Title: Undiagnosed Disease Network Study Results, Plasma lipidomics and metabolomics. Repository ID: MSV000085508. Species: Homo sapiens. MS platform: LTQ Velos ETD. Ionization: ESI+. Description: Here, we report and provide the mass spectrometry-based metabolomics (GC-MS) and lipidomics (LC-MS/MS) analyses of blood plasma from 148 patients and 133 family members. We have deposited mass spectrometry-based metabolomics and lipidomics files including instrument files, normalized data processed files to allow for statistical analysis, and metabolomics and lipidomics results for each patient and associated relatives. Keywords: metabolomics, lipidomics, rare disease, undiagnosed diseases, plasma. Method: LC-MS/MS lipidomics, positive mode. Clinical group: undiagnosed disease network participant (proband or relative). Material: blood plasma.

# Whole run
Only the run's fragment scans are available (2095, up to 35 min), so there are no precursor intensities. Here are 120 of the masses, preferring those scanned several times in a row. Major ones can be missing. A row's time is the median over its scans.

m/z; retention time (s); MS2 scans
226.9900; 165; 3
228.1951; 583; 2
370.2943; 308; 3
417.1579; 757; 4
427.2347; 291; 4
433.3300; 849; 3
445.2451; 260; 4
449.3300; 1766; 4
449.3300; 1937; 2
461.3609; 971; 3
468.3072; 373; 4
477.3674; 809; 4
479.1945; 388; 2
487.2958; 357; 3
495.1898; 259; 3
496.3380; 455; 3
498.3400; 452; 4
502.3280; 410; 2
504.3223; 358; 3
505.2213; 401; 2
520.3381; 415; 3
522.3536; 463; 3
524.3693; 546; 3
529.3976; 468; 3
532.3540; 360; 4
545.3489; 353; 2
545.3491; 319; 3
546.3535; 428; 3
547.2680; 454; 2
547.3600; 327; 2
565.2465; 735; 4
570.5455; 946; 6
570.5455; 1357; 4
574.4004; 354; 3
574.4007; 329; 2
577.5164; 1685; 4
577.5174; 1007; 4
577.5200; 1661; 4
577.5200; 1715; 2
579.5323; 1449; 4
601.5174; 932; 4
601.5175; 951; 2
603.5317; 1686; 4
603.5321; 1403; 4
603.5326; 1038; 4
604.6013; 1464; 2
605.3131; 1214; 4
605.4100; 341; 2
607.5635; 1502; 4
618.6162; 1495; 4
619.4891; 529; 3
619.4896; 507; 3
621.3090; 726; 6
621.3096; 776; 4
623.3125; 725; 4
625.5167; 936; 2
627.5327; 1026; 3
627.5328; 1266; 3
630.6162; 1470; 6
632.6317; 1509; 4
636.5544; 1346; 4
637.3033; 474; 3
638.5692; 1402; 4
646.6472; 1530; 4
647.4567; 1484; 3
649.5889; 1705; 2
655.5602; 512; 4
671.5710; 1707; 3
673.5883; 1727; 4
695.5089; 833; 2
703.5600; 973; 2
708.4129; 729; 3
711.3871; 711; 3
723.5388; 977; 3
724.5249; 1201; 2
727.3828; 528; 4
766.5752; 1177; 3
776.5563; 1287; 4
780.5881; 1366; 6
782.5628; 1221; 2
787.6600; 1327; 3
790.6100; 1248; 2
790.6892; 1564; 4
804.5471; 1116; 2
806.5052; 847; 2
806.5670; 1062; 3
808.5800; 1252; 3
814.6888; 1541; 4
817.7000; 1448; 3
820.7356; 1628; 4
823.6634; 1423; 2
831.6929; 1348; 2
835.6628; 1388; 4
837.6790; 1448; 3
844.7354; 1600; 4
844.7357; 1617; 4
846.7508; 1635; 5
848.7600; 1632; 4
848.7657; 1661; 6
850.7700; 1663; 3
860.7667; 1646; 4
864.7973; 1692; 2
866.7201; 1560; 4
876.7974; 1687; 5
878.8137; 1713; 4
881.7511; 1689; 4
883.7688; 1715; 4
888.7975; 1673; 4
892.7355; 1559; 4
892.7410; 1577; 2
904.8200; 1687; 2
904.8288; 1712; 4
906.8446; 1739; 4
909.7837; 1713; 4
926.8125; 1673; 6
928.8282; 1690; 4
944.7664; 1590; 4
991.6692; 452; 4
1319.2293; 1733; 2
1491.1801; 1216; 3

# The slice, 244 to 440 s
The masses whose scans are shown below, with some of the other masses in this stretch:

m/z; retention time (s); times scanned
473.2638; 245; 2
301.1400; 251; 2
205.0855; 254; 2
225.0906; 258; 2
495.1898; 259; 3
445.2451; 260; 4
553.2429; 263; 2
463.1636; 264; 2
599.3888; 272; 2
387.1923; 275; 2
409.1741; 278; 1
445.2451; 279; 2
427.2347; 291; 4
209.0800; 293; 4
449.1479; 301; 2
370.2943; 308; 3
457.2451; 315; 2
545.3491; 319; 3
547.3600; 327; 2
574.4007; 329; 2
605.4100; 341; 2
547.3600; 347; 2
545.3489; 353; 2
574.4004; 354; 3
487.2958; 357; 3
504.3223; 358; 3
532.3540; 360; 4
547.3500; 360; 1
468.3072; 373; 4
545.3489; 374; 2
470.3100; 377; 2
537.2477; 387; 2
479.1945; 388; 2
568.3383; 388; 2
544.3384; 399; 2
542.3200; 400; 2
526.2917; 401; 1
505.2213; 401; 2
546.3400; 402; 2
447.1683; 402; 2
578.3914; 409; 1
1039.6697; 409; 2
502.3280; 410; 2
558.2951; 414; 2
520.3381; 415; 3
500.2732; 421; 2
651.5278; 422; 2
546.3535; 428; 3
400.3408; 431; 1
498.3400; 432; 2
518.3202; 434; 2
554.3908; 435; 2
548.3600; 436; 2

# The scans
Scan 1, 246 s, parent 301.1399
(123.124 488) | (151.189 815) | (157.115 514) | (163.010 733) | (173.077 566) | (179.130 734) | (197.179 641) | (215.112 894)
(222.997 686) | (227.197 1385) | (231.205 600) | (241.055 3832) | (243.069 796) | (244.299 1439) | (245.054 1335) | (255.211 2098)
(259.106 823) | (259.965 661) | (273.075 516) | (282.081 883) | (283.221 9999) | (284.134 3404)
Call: Composition C16H22NaO4+; not identified further. Another ion of the same compound would help confirm this.

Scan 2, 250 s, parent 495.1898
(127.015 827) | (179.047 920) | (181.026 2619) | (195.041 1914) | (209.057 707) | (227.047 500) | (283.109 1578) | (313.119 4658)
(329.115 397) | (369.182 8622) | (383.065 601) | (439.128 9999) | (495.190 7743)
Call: Losses from the precursor: C4H8 to 439.128. Ranked ion formulas (unconfirmed): C21H37O9P2+, score 0.59. Top candidate: [M+H]+ of C21H36O9P2. If C21H37O9P2+: peaks explained: 439.128 C17H29O9P2+, 383.065 C13H21O9P2+, 369.182 C19H30O5P+, 313.119 C15H22O5P+, 283.109 C14H20O4P+, 227.047 C10H12O4P+, 209.057 C7H14O5P+, 195.041 C6H12O5P+, 181.026 C5H10O5P+, 179.047 C6H12O4P+, 127.015 C2H8O4P+. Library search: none.

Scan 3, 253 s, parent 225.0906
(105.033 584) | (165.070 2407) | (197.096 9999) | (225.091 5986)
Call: Tentatively methyl 2-hydroxy-2,2-diphenylacetate, COC(=O)C(O)(c1ccccc1)c1ccccc1 (C15H14O3, [M+H-H2O]+).
Chance of each structure for C15H14O3 [M+H-H2O]+:
- methyl 2-hydroxy-2,2-diphenylacetate, COC(=O)C(O)(c1ccccc1)c1ccccc1 (69%)
- none of these (31%)
Peak formulas, by exact mass:
- 105.033 C7H5O+
- 165.070 C13H9+
- 197.096 C14H13O+
- 225.091 precursor

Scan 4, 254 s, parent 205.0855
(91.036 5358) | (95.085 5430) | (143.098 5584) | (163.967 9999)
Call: Best ion formula, uncertain: C12H13O3+. A better scan would help confirm this.

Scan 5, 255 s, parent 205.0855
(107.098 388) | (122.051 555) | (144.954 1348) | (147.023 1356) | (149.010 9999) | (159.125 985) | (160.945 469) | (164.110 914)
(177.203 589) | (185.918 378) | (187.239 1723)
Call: Best ion formula, uncertain: C12H13O3+. A better scan would help confirm this. Some main peaks are unassigned, so the spectrum may be mixed.

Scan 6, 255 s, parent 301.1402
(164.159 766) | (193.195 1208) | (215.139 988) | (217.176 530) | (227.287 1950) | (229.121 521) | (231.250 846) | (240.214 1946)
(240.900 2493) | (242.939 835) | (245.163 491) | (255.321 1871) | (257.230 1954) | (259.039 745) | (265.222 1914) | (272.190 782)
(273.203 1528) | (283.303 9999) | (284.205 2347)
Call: Composition C16H22NaO4+; not identified further. Another ion of the same compound would help confirm this.

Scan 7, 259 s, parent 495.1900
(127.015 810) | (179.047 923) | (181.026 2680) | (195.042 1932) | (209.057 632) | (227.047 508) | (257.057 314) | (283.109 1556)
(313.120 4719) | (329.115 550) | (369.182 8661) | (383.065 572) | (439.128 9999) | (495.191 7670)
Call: Losses from the precursor: C4H8 to 439.128. Ranked ion formulas (unconfirmed): C21H37O9P2+, score 0.50. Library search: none.

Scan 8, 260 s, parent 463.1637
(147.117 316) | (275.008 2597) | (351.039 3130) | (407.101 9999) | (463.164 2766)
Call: Losses from the precursor: C4H8 to 407.101. Ranked ion formulas (unconfirmed): C20H33O8P2+, score 0.17. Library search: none.

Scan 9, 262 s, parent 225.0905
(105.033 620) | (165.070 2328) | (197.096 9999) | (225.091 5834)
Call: Tentatively methyl 2-hydroxy-2,2-diphenylacetate, COC(=O)C(O)(c1ccccc1)c1ccccc1 (C15H14O3, [M+H-H2O]+).
Chance of each structure for C15H14O3 [M+H-H2O]+:
- methyl 2-hydroxy-2,2-diphenylacetate, COC(=O)C(O)(c1ccccc1)c1ccccc1 (69%)
- none of these (31%)
Peak formulas, by exact mass:
- 105.033 C7H5O+
- 165.070 C13H9+
- 197.096 C14H13O+
- 225.091 precursor

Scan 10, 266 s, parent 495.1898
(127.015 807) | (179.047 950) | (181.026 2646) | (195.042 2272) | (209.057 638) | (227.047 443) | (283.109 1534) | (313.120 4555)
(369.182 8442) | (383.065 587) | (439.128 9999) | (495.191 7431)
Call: Losses from the precursor: C4H8 to 439.128. Ranked ion formulas (unconfirmed): C21H37O9P2+, score 0.57. Top candidate: [M+H]+ of C21H36O9P2. If C21H37O9P2+: fragment formulas: 439.128 C17H29O9P2+, 383.065 C13H21O9P2+, 369.182 C19H30O5P+, 313.120 C15H22O5P+, 283.109 C14H20O4P+, 227.047 C10H12O4P+, 209.057 C7H14O5P+, 195.042 C6H12O5P+, 181.026 C5H10O5P+, 179.047 C6H12O4P+, 127.015 C2H8O4P+. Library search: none.

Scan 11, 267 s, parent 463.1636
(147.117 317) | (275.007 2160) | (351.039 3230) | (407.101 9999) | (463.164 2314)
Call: Losses from the precursor: C4H8 to 407.101. Ranked ion formulas (unconfirmed): C20H33O8P2+, score 0.16. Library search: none.

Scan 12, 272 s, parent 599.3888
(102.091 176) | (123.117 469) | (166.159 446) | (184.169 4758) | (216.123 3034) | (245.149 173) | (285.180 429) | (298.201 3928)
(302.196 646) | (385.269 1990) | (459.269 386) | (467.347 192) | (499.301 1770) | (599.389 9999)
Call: By mass alone: 166.159 C11H20N+, 123.117 C9H15+. Ranked ion formulas (unconfirmed): C31H55N2O9+, score 0.25. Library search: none.

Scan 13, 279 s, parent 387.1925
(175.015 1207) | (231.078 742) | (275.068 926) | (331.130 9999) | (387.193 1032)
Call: Losses from the precursor: C4H8 to 331.130. Ranked ion formulas (unconfirmed): C19H32O6P+, score 0.14. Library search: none.

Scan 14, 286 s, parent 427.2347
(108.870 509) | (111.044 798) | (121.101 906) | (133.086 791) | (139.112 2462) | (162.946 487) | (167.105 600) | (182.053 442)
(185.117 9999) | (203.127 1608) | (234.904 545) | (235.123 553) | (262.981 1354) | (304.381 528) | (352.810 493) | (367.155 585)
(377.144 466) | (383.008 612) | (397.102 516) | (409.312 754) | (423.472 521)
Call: By mass alone: 139.112 C9H15O+, 133.086 C6H13O3+, 121.101 C9H13+, 111.044 C6H7O2+. No formula scored well. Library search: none.

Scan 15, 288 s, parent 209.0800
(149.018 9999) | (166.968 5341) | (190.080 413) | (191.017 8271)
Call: Best ion formula, uncertain: C11H13O4+. A better scan would help confirm this. Some main peaks are unassigned, so the spectrum may be mixed.

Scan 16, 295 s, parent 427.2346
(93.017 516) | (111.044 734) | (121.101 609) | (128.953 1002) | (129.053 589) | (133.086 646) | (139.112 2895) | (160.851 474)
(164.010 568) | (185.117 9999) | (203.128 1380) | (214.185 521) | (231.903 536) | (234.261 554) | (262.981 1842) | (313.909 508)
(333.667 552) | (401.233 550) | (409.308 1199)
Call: By mass alone: 139.112 C9H15O+, 133.086 C6H13O3+, 121.101 C9H13+, 111.044 C6H7O2+. No formula scored well. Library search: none.

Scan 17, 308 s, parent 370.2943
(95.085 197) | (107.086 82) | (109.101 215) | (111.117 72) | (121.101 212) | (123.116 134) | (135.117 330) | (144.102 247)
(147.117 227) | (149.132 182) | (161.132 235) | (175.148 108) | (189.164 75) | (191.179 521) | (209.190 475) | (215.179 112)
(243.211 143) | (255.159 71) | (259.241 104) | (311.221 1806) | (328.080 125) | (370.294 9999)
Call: Composition C21H40NO4+; not identified further.
Peak formulas, by exact mass:
- 95.085 C7H11+
- 107.086 C8H11+
- 109.101 C8H13+
- 121.101 C9H13+
- 123.116 C9H15+
- 135.117 C10H15+
- 144.102 C7H14NO2+
- 147.117 C11H15+
- 149.132 C11H17+
- 161.132 C12H17+
- 175.148 C13H19+
- 189.164 C14H21+
- 191.179 C14H23+
- 209.190 C14H25O+
- 243.211 C18H27+
- 259.241 C19H31+
- 311.221 C18H31O4+
- 370.294 precursor

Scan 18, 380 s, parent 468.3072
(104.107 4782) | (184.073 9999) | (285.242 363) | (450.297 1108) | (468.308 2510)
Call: [M+H]+ of LPC 14:0, C22H46NO7P (rule-based lipid annotation).
Peak formulas, by exact mass:
- 104.107 C5H14NO+
- 184.073 C5H15NO4P+
- 450.297 C22H45NO6P+
- 468.308 precursor

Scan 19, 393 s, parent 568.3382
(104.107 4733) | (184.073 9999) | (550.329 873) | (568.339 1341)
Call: [M+H]+ of LPC 22:6, C30H50NO7P (rule-based lipid annotation). The chain is known only by its carbons and double bonds.
Peak formulas, by exact mass:
- 104.107 C5H14NO+
- 184.073 C5H15NO4P+
- 550.329 C30H49NO6P+
- 568.339 precursor

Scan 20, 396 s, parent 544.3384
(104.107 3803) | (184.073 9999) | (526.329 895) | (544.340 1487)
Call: Lipid: LPC 20:4 (C28H50NO7P, [M+H]+). Double-bond position and branching are not determined.
Peak formulas, by exact mass:
- 104.107 C5H14NO+
- 184.073 C5H15NO4P+
- 526.329 C28H49NO6P+
- 544.340 precursor

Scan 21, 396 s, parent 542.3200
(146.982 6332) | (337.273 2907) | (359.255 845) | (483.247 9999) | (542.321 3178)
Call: Ion C26H50NNaO7P+, likely [M+Na]+ of C26H50NO7P; structure open.
Peak formulas, by exact mass:
- 146.982 C2H5NaO4P+
- 337.273 C21H37O3+
- 359.255 C21H36NaO3+
- 483.247 C23H41NaO7P+
- 542.321 precursor

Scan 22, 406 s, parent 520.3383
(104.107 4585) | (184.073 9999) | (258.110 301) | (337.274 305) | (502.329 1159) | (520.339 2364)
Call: Lipid: LPC 18:2 (C26H50NO7P, [M+H]+).
Peak formulas, by exact mass:
- 104.107 C5H14NO+
- 184.073 C5H15NO4P+
- 502.329 C26H49NO6P+
- 520.339 precursor

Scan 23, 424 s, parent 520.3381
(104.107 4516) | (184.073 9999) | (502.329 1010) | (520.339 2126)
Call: Lipid: LPC 18:2 (C26H50NO7P, [M+H]+).
Peak formulas, by exact mass:
- 104.107 C5H14NO+
- 184.073 C5H15NO4P+
- 502.329 C26H49NO6P+
- 520.339 precursor

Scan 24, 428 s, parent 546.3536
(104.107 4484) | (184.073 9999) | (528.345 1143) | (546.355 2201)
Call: Fragments are those of a lysophosphatidylcholine. Mass fits LPC 20:3, C28H52NO7P, as [M+H]+.
Peak formulas, by exact mass:
- 104.107 C5H14NO+
- 184.073 C5H15NO4P+
- 528.345 C28H51NO6P+
- 546.355 precursor

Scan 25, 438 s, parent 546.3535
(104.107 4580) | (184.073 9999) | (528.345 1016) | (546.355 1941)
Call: Lipid: LPC 20:3 (C28H52NO7P, [M+H]+).
Peak formulas, by exact mass:
- 104.107 C5H14NO+
- 184.073 C5H15NO4P+
- 528.345 C28H51NO6P+
- 546.355 precursor

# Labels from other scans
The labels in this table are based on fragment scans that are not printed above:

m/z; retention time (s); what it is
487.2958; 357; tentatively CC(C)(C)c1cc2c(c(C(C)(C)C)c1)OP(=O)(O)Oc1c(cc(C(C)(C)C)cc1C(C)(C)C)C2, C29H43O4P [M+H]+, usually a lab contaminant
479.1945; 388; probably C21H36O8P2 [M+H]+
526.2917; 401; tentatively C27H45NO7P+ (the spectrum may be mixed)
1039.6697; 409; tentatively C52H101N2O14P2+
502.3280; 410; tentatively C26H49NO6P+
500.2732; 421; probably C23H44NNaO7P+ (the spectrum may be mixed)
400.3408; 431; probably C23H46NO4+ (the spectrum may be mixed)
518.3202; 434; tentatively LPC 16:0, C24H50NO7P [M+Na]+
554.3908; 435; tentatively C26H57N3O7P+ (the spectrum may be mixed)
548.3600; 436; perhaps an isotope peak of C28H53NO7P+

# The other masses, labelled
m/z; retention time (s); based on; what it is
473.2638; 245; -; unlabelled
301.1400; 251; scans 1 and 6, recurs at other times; probably C16H22NaO4+ (perhaps background, or a peak's tail)
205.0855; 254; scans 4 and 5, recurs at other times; tentatively C12H13O3+ (perhaps background, or a peak's tail)
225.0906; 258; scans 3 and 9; tentatively methyl 2-hydroxy-2,2-diphenylacetate, C15H14O3 [M+H-H2O]+
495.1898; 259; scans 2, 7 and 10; unlabelled
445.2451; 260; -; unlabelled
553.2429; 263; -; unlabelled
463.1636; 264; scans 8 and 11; unlabelled
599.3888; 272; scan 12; unlabelled
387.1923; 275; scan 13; unlabelled
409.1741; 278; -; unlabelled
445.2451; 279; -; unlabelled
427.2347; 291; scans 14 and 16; unlabelled
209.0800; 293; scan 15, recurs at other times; tentatively C11H13O4+ (the spectrum may be mixed) (perhaps background, or a peak's tail)
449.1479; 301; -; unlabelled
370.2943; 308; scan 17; C21H40NO4+
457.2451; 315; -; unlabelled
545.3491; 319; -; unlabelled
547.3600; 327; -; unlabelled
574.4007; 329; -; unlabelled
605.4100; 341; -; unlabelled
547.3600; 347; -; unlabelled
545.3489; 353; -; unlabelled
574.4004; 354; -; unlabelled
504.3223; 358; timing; probably [M+NH4]+ of the molecule that gives 487.2958 (C29H43O4P), usually a lab contaminant
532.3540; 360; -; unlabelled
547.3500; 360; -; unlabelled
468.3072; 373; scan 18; LPC 14:0, C22H46NO7P [M+H]+
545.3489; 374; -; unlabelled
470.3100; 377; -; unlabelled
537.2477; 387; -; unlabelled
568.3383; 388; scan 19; LPC 22:6, C30H50NO7P [M+H]+
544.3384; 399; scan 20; LPC 20:4, C28H50NO7P [M+H]+
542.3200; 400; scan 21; probably C26H50NO7P [M+Na]+
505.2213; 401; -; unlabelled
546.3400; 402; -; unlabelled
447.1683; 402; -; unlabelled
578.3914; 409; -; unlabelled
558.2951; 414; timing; probably [M+K]+ of the molecule that gives 520.3381 (LPC 18:2)
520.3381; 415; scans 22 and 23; LPC 18:2, C26H50NO7P [M+H]+
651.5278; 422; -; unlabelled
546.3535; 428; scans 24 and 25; LPC 20:3, C28H52NO7P [M+H]+
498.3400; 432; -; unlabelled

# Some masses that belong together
- At 357 s, 2 masses probably come from one molecule, tentatively CC(C)(C)c1cc2c(c(C(C)(C)C)c1)OP(=O)(O)Oc1c(cc(C(C)(C)C)cc1C(C)(C)C)C2 (C29H43O4P), usually a lab contaminant: 487.2958 [M+H]+ and 504.3223 [M+NH4]+.
- At 415 s, 2 masses probably come from one molecule, LPC 18:2 (C26H50NO7P): 520.3381 [M+H]+ and 558.2951 [M+K]+.